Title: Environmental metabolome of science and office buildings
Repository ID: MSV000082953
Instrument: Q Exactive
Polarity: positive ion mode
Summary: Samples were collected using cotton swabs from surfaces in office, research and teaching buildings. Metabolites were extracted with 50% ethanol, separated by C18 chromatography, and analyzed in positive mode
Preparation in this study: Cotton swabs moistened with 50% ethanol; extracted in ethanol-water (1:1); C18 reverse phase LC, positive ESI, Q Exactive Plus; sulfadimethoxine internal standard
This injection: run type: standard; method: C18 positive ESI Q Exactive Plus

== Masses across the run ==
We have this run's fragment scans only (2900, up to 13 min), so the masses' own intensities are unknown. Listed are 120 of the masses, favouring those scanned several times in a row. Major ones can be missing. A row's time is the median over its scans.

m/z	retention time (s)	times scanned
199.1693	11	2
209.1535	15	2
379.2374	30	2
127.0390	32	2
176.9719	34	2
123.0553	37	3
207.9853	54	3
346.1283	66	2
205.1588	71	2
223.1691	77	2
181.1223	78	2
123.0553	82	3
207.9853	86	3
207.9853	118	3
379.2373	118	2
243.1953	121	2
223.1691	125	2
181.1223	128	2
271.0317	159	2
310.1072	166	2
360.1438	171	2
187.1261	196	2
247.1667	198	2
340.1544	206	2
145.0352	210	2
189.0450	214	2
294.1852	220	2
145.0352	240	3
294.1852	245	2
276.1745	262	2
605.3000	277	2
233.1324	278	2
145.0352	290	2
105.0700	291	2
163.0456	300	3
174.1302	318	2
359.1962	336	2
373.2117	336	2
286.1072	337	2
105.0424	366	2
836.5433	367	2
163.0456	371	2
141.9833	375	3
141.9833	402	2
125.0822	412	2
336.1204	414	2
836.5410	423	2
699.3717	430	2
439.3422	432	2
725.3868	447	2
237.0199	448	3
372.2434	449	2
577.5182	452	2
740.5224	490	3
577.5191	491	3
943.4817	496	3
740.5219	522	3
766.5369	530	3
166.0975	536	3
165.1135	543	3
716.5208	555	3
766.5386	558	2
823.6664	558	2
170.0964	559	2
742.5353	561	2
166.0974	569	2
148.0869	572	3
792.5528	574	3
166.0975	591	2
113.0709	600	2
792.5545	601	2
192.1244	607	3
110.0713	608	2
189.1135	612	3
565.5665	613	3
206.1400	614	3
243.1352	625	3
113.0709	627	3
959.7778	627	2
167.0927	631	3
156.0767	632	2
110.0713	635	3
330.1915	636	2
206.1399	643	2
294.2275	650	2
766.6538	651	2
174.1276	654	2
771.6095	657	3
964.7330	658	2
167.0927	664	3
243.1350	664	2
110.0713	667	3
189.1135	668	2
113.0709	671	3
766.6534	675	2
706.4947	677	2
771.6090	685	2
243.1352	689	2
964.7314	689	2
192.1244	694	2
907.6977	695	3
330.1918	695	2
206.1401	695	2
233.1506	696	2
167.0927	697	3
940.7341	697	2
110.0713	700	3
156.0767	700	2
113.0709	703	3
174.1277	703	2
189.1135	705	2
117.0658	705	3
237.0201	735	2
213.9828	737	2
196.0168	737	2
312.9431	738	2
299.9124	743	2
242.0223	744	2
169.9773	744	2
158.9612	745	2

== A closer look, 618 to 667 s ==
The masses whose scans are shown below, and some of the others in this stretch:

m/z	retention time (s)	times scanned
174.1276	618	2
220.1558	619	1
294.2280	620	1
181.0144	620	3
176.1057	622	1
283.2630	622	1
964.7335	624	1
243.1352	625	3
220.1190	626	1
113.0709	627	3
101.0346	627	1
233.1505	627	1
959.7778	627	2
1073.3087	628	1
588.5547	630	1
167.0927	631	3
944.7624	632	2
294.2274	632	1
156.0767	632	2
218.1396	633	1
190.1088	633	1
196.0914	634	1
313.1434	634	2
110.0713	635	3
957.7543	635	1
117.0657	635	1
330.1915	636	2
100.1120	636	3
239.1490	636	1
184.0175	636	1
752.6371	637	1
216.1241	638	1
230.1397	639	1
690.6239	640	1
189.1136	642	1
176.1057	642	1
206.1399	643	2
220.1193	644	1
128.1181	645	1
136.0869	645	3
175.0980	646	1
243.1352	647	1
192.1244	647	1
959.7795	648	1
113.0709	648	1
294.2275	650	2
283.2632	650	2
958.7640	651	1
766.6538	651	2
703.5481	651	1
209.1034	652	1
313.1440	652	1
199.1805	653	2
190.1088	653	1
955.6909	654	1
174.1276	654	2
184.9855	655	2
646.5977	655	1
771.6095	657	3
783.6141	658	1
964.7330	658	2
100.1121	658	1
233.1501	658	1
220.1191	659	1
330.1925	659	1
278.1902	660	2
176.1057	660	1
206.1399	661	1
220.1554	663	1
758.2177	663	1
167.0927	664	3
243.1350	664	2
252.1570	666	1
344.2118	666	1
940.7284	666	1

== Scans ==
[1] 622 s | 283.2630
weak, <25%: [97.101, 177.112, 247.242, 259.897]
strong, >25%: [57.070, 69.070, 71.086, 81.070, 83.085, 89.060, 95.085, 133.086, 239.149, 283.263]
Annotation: Peaks explained: 95.085 C7H11+, 83.085 C6H11+, 69.070 C5H9+, 57.070 C4H9+. Tentatively the lipid FA 18:1 (C18H34O2, [M+H]+).

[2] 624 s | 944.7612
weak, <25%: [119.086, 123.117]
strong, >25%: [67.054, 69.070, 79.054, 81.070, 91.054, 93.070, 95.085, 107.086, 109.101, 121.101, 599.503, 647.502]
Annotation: Small ions: 109.101 C8H13+, 95.085 C7H11+, 93.070 C7H9+, 81.070 C6H9+, 67.054 C5H7+.

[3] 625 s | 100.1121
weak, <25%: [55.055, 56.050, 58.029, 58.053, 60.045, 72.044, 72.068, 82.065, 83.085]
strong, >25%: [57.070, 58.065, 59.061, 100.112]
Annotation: C6H14N+; most likely C6H13N as [M+H]+. No structure assigned.

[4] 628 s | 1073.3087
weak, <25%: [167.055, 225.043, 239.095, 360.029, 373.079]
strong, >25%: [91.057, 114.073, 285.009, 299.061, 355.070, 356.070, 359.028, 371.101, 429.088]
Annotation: Reads as siloxane background ion.

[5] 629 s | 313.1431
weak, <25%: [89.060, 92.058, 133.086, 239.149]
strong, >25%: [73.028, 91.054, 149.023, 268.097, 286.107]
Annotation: Tentatively Benzyl butyl phthalate, CCCCOC(=O)c1ccccc1C(=O)OCc1ccccc1 or a related isomer (C19H20O4, [M+H]+). Class: Benzene and substituted derivatives.

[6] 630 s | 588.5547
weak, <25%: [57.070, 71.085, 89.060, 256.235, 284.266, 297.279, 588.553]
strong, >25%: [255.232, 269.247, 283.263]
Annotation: Tentatively the lipid MG 32:0;O (C35H70O5, [M+NH4]+).

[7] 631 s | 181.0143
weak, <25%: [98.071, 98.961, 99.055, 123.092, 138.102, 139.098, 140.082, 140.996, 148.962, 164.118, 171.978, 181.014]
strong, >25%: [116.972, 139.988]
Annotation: Probably not a sample metabolite as such: nickel adduct ion, NiC6H9N3+.

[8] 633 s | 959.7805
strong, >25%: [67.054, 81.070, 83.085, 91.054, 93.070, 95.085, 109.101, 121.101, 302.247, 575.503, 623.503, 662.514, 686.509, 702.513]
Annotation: Small ions: 95.085 C7H11+, 91.054 C7H7+, 83.085 C6H11+, 81.070 C6H9+, 67.054 C5H7+. Possible markers: 91.054 (benzyl or tropylium).

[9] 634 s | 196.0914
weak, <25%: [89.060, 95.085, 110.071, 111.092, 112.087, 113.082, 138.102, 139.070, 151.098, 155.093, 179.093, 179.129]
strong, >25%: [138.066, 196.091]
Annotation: Small ions: 138.102 C7H12N3+, 112.087 C5H10N3+, 111.092 C6H11N2+, 110.071 C5H8N3+.

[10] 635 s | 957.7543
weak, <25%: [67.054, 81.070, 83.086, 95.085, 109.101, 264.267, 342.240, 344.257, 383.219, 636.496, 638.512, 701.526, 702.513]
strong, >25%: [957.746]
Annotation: Small ions: 109.101 C8H13+, 95.085 C7H11+, 83.086 C6H11+, 81.070 C6H9+, 67.054 C5H7+.

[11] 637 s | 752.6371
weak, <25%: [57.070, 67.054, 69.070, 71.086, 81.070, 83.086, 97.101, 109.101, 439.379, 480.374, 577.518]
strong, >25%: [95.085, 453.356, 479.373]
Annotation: Assigned product ions: 577.518 C37H69O4+, 479.373 C29H51O5+, 453.356 C27H49O5+, 95.085 C7H11+. Tentative composition C45H86NO7+.

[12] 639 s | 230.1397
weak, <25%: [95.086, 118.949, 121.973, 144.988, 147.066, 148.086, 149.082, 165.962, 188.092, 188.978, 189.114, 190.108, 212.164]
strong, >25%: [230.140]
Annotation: Composition C12H16N5+; not identified further. This ion alone may not settle the call.

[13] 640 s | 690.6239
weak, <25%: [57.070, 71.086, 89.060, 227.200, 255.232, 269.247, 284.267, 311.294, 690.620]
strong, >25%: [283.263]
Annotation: Formula candidates: C40H84NO7+ 0.86. Small ions: 71.086 C5H11+.

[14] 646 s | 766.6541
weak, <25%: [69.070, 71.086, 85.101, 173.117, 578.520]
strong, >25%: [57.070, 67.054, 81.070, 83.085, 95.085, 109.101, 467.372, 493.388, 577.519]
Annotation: Peaks explained: 577.519 C37H69O4+, 493.388 C30H53O5+, 467.372 C28H51O5+, 109.101 C8H13+, 95.085 C7H11+, 67.054 C5H7+. Tentative composition C46H88NO7+.

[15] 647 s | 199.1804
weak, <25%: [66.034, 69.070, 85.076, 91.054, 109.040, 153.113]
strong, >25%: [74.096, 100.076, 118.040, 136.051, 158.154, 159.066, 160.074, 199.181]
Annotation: Composition C11H23N2O+; not identified further. Class: Organic carbonic acids and derivatives. A better scan would help confirm this.

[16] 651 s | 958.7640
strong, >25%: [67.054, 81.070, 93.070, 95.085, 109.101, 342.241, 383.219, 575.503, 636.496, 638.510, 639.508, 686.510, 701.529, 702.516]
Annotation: Small ions: 109.101 C8H13+, 95.085 C7H11+, 93.070 C7H9+, 81.070 C6H9+, 67.054 C5H7+.

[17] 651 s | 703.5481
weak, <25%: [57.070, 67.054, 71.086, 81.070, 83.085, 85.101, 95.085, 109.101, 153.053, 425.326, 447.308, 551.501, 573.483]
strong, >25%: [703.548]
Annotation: Fragment formulas: 551.501 C33H68NaO4+, 447.308 C25H44NaO5+, 153.053 C6H10NaO3+. Tentative composition C41H76NaO7+.

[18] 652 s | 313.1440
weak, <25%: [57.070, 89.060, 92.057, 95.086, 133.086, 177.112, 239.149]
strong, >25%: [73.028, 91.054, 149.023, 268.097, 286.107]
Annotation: Tentatively Benzyl butyl phthalate, CCCCOC(=O)c1ccccc1C(=O)OCc1ccccc1 or a related isomer (C19H20O4, [M+H]+). Class: Benzene and substituted derivatives.

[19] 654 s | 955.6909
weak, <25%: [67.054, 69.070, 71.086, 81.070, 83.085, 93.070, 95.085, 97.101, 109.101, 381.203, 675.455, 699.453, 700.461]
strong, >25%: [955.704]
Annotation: Small ions: 95.085 C7H11+, 81.070 C6H9+, 71.086 C5H11+, 69.070 C5H9+, 67.054 C5H7+.

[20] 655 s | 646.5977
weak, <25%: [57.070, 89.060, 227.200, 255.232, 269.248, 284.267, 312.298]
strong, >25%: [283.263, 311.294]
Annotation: Formula candidates: C38H80NO6+ 0.86. The first would be C38H76O6 as [M+NH4]+. Assuming C38H80NO6+: peaks explained: 311.294 C20H39O2+, 283.263 C18H35O2+, 269.248 C17H33O2+, 255.232 C16H31O2+, 227.200 C14H27O2+, 57.070 C4H9+.

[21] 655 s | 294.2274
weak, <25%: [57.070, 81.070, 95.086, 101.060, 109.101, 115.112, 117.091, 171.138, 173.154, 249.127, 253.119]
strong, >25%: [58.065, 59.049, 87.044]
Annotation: Composition C14H32NO5+; not identified further.

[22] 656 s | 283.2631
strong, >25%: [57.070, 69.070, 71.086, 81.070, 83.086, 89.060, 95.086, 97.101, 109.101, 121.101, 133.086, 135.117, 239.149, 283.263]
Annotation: Peaks explained: 95.086 C7H11+, 83.086 C6H11+, 57.070 C4H9+. Composition C18H35O2+; not identified further.

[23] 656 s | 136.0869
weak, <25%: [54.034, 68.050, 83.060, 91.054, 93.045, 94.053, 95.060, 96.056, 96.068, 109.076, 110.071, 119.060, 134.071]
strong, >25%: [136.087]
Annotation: Composition C7H10N3+; not identified further.

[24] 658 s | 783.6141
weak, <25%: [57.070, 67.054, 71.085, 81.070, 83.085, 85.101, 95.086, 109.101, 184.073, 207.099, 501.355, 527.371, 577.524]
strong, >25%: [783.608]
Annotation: Small ions: 109.101 C8H13+, 83.085 C6H11+, 81.070 C6H9+, 71.085 C5H11+, 57.070 C4H9+.

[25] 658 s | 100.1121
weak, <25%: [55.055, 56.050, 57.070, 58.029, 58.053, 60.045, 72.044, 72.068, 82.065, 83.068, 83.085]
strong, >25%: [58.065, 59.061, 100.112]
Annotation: C6H14N+; most likely C6H13N as [M+H]+. No structure assigned.

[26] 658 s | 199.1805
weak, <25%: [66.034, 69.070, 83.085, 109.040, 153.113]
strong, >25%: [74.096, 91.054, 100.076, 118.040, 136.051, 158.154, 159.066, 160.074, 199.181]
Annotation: Composition C11H23N2O+; not identified further. This ion alone may not settle the call.

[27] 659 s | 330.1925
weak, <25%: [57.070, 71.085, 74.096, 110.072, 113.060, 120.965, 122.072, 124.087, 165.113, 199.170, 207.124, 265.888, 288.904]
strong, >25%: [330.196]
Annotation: Small ions: 165.113 C8H13N4+, 124.087 C6H10N3+, 113.060 C6H9O2+, 74.096 C4H12N+, 57.070 C4H9+.

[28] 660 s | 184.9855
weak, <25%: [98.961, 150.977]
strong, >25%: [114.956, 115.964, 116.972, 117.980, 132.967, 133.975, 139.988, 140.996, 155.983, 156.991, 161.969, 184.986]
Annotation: Reads as inorganic or metal-containing ion.

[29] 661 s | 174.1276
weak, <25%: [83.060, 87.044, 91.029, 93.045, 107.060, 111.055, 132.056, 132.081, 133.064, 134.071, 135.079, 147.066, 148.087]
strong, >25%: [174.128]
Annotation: Tentative composition C12H16N+. The call may need more than this one scan.

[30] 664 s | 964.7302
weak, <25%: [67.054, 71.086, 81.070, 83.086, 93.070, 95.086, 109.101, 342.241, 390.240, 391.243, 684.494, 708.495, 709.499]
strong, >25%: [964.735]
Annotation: Small ions: 109.101 C8H13+, 95.086 C7H11+, 93.070 C7H9+, 81.070 C6H9+, 67.054 C5H7+.

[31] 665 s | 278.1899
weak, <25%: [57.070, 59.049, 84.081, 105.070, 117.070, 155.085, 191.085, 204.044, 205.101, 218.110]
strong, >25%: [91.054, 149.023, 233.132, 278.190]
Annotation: Composition C20H24N+; not identified further. Class: Dibenzocycloheptenes.

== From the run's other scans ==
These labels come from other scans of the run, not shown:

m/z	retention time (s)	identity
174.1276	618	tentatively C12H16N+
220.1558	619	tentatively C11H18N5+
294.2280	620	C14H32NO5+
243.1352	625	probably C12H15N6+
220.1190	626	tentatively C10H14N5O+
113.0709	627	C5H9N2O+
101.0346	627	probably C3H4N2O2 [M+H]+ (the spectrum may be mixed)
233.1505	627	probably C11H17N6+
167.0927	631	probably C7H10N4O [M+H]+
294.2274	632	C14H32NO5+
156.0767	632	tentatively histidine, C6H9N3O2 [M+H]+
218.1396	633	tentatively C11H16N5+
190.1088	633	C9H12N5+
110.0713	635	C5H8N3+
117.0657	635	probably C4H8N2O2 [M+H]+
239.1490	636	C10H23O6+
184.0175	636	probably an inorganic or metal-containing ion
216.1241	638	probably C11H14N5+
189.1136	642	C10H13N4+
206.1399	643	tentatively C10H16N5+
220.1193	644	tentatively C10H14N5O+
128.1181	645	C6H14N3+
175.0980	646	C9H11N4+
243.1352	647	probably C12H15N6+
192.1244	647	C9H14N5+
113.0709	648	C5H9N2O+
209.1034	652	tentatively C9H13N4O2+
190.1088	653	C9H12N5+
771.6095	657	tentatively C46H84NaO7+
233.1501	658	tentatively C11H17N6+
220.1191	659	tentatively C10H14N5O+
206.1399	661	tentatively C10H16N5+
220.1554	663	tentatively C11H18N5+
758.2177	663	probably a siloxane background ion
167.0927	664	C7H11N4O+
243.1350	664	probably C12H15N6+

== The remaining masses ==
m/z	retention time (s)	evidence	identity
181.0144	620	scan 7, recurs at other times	probably a nickel adduct ion (perhaps background, or a peak's tail)
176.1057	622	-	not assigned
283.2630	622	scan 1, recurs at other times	tentatively FA 18:1, C18H34O2 [M+H]+ (perhaps background, or a peak's tail)
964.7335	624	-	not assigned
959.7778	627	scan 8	not assigned
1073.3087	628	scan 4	probably a siloxane background ion
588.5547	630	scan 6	tentatively MG 32:0;O, C35H70O5 [M+NH4]+
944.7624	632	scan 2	not assigned
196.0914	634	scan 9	not assigned
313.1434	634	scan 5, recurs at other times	tentatively Benzyl butyl phthalate or an isomer, C19H20O4 [M+H]+, usually a lab contaminant (perhaps background, or a peak's tail)
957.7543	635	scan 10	not assigned
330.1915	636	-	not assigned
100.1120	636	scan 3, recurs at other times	probably C6H13N [M+H]+ (perhaps background, or a peak's tail)
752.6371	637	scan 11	tentatively C45H86NO7+
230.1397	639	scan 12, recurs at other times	probably C12H16N5+ (perhaps background, or a peak's tail)
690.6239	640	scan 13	not assigned
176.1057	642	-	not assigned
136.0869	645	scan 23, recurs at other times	C7H10N3+ (perhaps background, or a peak's tail)
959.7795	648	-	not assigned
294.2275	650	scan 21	C14H32NO5+
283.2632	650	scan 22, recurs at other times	C18H35O2+ (perhaps background, or a peak's tail)
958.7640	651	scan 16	not assigned
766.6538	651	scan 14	tentatively C46H88NO7+
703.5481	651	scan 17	tentatively C41H76NaO7+
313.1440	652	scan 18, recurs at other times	tentatively Benzyl butyl phthalate or an isomer, C19H20O4 [M+H]+, usually a lab contaminant (perhaps background, or a peak's tail)
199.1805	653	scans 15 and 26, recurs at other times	probably C11H23N2O+ (perhaps background, or a peak's tail)
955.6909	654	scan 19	not assigned
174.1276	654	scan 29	tentatively C12H16N+
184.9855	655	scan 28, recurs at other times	probably an inorganic or metal-containing ion (perhaps background, or a peak's tail)
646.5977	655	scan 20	not assigned
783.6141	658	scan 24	not assigned
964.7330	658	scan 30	not assigned
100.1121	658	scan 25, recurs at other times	probably C6H13N [M+H]+ (perhaps background, or a peak's tail)
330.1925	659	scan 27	not assigned
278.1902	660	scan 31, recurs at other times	C20H24N+ (perhaps background, or a peak's tail)
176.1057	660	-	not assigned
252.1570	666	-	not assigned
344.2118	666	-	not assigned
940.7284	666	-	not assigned